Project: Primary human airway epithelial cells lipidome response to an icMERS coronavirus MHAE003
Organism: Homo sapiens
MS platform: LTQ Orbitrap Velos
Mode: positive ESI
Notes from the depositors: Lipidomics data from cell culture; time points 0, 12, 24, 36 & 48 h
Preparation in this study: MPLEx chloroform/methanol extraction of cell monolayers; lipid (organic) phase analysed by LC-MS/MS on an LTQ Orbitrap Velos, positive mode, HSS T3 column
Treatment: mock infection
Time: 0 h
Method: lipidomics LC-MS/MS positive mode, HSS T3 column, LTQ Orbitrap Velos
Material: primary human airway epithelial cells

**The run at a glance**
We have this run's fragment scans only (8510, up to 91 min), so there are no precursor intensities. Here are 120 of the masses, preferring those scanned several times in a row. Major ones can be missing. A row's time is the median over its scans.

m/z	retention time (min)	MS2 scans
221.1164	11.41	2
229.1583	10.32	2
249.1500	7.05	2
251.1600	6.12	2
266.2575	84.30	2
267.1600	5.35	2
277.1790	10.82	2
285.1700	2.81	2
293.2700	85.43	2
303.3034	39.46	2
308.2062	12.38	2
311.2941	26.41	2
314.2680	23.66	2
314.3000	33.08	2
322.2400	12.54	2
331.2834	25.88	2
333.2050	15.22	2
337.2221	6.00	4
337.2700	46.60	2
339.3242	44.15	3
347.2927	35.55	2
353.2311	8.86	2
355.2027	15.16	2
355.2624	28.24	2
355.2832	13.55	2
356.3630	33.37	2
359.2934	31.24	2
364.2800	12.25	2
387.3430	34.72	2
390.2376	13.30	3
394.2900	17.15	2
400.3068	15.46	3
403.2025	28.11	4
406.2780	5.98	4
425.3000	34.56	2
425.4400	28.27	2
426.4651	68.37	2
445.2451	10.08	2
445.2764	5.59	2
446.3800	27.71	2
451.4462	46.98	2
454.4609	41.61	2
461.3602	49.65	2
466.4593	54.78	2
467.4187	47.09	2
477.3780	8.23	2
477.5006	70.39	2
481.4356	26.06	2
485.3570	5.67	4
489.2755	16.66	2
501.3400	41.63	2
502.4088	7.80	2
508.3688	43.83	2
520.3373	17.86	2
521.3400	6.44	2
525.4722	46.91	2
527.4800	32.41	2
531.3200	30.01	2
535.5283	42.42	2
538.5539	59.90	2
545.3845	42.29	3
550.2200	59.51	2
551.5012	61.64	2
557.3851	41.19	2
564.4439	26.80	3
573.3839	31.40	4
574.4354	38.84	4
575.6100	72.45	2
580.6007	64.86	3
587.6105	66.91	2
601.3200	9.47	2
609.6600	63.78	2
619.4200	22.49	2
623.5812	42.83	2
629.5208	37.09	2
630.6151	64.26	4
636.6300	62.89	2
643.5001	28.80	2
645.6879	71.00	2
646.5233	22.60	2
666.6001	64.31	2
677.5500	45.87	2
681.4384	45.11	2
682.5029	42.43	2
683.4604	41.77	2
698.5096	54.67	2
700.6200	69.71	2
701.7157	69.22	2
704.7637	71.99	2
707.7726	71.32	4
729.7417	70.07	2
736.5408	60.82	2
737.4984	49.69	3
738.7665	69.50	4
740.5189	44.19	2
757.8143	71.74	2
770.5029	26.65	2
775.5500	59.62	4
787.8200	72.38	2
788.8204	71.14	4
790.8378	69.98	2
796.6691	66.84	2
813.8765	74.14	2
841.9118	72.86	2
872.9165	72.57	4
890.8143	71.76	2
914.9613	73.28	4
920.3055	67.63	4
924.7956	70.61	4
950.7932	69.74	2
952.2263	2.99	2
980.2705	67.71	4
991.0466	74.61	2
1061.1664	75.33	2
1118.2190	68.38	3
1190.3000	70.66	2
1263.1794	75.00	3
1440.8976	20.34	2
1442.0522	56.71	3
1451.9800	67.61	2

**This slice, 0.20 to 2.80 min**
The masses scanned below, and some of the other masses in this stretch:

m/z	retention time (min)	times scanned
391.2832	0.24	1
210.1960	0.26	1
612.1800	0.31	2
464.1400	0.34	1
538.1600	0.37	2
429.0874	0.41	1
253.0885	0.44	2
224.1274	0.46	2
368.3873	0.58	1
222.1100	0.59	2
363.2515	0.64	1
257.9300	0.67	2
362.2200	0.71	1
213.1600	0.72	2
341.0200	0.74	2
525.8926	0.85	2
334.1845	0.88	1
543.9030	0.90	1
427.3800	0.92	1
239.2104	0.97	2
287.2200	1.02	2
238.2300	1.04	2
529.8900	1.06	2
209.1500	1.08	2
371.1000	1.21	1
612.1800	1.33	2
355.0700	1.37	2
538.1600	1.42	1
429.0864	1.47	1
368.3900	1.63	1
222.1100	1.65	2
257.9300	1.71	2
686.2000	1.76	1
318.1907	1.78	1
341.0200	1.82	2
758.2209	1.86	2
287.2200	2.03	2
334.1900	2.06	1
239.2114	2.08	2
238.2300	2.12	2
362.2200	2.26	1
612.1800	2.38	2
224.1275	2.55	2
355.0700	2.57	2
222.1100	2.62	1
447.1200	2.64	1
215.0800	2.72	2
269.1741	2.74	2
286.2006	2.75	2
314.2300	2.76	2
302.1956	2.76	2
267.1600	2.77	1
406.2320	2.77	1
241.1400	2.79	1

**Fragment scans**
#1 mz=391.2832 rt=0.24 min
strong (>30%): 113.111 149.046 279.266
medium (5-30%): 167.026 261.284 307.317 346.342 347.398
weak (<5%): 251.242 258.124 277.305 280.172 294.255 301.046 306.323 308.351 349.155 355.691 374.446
Tentative composition C24H39O4+. This scan alone may not settle the call. Some main peaks are unassigned, so the spectrum may be mixed.

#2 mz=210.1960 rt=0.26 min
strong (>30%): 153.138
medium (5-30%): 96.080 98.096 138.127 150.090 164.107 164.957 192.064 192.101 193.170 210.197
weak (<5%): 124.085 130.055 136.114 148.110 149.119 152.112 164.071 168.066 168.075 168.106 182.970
Likely formula C12H23N3 ([M+H]+, ion C12H24N3+). This scan alone may not settle the call. (p = 0.79).
Peak assignments:
96.080 = C6H10N+
98.096 = C6H12N+
138.127 = C9H16N+ (C3H8N2 lost)
153.138 = C9H17N2+ (C3H7N lost)
193.170 = C12H21N2+ (NH3 lost)
210.197 = precursor

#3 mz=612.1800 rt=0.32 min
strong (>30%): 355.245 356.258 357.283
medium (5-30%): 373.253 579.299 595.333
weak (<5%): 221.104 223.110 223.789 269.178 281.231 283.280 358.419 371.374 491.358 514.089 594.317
Likely siloxane background ion. This scan alone may not settle the call. (p = 0.74)

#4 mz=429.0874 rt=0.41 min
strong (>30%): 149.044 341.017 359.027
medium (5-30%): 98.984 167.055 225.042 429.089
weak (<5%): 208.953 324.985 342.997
Likely siloxane background ion. (p = 0.95)

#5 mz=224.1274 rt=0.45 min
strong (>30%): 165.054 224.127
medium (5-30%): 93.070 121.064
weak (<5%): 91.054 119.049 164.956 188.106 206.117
The ion is C12H18NO3+. (p = 1.00).
Peak assignments:
93.070 = C7H9+
121.064 = C8H9O+
165.054 = C9H9O3+ (C3H9N lost)
206.117 = C12H16NO2+ (H2O lost)
224.127 = precursor

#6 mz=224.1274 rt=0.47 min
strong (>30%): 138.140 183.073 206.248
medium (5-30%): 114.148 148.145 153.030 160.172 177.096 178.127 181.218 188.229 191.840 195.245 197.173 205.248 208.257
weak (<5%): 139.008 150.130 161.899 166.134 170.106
Tentative composition C12H18NO3+. Some main peaks are unassigned, so the spectrum may be mixed.

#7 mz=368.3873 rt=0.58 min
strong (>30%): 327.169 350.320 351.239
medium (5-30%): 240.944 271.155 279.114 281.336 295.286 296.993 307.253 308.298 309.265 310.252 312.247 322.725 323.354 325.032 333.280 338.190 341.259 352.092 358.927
Tentative composition C24H50NO+. Some main peaks are unassigned, so the spectrum may be mixed.

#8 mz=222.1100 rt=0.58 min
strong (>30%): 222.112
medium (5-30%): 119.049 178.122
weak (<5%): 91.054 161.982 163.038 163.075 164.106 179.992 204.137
Likely formula C12H15NO3 ([M+H]+, ion C12H16NO3+). (p = 0.87).
Peak assignments:
119.049 = C8H7O+
163.038 = C9H7O3+ (C3H9N lost)
163.075 = C10H11O2+ (C2H5NO lost)
178.122 = C11H16NO+ (CO2 lost)
222.112 = precursor

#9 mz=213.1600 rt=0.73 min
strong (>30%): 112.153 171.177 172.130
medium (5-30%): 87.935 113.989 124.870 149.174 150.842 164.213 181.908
The ion is C11H21N2O2+. This scan alone may not settle the call. Some main peaks are unassigned, so the spectrum may be mixed.

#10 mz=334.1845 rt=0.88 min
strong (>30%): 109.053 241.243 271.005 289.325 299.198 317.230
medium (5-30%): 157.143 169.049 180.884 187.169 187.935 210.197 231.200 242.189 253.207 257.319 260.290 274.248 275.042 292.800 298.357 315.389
Small ions: 157.143 C7H17N4+.

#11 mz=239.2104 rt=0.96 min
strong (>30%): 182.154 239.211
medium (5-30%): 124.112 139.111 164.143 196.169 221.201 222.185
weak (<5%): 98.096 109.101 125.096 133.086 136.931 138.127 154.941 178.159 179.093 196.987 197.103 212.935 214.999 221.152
The ion is C14H27N2O+. (p = 0.95).
Peak assignments:
98.096 = C6H12N+
109.101 = C8H13+
124.112 = C8H14N+
125.096 = C8H13O+
138.127 = C9H16N+
139.111 = C9H15O+
164.143 = C11H18N+ (C3H9NO lost)
178.159 = C12H20N+ (C2H7NO lost)
182.154 = C11H20NO+ (C3H7N lost)
196.169 = C12H22NO+ (C2H5N lost)
221.201 = C14H25N2+ (H2O lost)
222.185 = C14H24NO+ (NH3 lost)
239.211 = precursor

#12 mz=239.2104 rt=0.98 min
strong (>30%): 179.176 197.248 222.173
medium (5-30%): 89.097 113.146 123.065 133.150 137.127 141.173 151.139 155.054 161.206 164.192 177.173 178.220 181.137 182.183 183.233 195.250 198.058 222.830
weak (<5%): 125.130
The ion is C14H27N2O+. This scan alone may not settle the call. Some main peaks are unassigned, so the spectrum may be mixed.

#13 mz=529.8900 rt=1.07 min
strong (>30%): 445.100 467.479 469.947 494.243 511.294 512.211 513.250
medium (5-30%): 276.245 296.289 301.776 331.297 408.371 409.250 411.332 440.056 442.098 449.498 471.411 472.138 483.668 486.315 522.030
Likely inorganic or metal-containing ion. This scan alone may not settle the call. (p = 0.78)

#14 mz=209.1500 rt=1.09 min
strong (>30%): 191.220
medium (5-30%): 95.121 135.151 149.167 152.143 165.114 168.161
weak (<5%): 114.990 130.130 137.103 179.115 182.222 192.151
Losses from the precursor: C2H2O3 to 135.151.

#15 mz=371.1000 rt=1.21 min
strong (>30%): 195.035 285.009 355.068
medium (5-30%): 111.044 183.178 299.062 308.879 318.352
Likely siloxane background ion. (p = 0.95)

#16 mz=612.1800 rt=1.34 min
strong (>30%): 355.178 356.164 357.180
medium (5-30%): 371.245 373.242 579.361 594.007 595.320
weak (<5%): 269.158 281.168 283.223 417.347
Likely siloxane background ion. This scan alone may not settle the call. (p = 0.90)

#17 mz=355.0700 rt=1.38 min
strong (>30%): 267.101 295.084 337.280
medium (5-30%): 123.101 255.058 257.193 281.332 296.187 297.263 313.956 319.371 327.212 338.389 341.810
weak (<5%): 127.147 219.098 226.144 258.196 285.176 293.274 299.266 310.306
Likely siloxane background ion. This scan alone may not settle the call. (p = 0.93)

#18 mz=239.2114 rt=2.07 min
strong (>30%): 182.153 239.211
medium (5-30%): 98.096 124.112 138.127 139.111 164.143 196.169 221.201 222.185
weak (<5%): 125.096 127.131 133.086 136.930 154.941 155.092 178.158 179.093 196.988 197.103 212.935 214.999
The ion is C14H27N2O+. (p = 0.95).
Peak assignments:
98.096 = C6H12N+
124.112 = C8H14N+
125.096 = C8H13O+
138.127 = C9H16N+
139.111 = C9H15O+
164.143 = C11H18N+ (C3H9NO lost)
178.158 = C12H20N+ (C2H7NO lost)
182.153 = C11H20NO+ (C3H7N lost)
196.169 = C12H22NO+ (C2H5N lost)
221.201 = C14H25N2+ (H2O lost)
222.185 = C14H24NO+ (NH3 lost)
239.211 = precursor

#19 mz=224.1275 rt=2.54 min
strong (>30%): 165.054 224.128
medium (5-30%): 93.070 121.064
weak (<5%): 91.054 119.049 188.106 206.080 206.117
The ion is C12H18NO3+. (p = 1.00).
Peak assignments:
91.054 = C7H7+
93.070 = C7H9+
119.049 = C8H7O+
121.064 = C8H9O+
165.054 = C9H9O3+ (C3H9N lost)
224.128 = precursor

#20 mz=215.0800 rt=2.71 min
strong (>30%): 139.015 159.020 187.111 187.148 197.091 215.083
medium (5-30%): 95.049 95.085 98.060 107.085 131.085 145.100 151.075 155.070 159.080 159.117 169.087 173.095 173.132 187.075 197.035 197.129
Small ions: 131.085 C10H11+, 107.085 C8H11+, 98.060 C5H8NO+, 95.085 C7H11+.

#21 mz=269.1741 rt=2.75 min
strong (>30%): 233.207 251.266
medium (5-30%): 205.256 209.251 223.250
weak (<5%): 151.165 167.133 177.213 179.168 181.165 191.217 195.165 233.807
The ion is C15H25O4+. This scan alone may not settle the call. Some main peaks are unassigned, so the spectrum may be mixed.

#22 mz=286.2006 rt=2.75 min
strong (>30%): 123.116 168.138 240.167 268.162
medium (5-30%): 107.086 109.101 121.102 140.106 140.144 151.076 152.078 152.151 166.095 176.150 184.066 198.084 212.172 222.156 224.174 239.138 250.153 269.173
The ion is C15H28NO4+. This scan alone may not settle the call.

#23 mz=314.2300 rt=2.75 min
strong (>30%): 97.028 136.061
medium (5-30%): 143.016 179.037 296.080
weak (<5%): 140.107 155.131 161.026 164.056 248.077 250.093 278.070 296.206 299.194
Tentative composition C17H32NO4+. This scan alone may not settle the call.

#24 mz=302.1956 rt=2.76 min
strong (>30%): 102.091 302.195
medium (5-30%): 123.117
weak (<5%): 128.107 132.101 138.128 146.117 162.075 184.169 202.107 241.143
Tentatively CC1(C)CC(OC(=O)CCC(=O)O)CC(C)(C)N1CCO or a related isomer (C15H27NO5, [M+H]+). (p = 0.50).
Peak assignments:
102.091 = C5H12NO+
123.117 = C9H15+
202.107 = C9H16NO4+
302.195 = precursor

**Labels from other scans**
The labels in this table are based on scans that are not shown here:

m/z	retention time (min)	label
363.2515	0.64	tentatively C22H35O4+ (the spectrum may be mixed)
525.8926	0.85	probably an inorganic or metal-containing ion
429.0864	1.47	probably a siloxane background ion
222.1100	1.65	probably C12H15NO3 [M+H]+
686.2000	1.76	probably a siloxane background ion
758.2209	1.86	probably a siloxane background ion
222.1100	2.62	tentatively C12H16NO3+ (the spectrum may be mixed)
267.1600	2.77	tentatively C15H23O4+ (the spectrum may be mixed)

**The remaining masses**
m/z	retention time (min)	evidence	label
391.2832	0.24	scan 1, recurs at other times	tentatively C24H39O4+ (the spectrum may be mixed) (perhaps background, or a peak's tail)
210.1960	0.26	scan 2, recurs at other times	probably C12H23N3 [M+H]+ (perhaps background, or a peak's tail)
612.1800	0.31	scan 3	probably a siloxane background ion
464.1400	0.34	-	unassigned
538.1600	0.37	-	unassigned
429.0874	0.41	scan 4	probably a siloxane background ion
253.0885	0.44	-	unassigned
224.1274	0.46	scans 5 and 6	C12H18NO3+
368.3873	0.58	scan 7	tentatively C24H50NO+ (the spectrum may be mixed)
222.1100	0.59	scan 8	probably C12H15NO3 [M+H]+
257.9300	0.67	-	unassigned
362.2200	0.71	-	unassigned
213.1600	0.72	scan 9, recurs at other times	probably C11H21N2O2+ (the spectrum may be mixed) (perhaps background, or a peak's tail)
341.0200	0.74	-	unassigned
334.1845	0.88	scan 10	unassigned
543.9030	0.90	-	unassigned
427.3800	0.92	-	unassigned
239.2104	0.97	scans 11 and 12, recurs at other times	C14H27N2O+ (perhaps background, or a peak's tail)
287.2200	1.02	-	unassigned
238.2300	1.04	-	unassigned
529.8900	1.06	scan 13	probably an inorganic or metal-containing ion
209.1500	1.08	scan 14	unassigned
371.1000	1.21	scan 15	probably a siloxane background ion
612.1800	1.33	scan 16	probably a siloxane background ion
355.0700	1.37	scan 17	probably a siloxane background ion
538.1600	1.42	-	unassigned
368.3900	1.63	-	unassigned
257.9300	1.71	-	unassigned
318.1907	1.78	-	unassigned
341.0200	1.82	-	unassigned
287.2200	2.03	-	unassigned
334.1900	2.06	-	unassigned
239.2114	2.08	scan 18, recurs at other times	C14H27N2O+ (perhaps background, or a peak's tail)
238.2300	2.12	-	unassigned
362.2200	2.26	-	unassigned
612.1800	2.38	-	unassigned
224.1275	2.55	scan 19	C12H18NO3+
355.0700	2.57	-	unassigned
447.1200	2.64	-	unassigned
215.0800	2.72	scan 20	unassigned
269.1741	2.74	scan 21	probably C15H25O4+ (the spectrum may be mixed)
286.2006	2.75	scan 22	probably C15H28NO4+
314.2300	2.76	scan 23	tentatively C17H32NO4+
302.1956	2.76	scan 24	tentatively CC1(C)CC(OC(=O)CCC(=O)O)CC(C)(C)N1CCO or an isomer, C15H27NO5 [M+H]+, usually a lab contaminant
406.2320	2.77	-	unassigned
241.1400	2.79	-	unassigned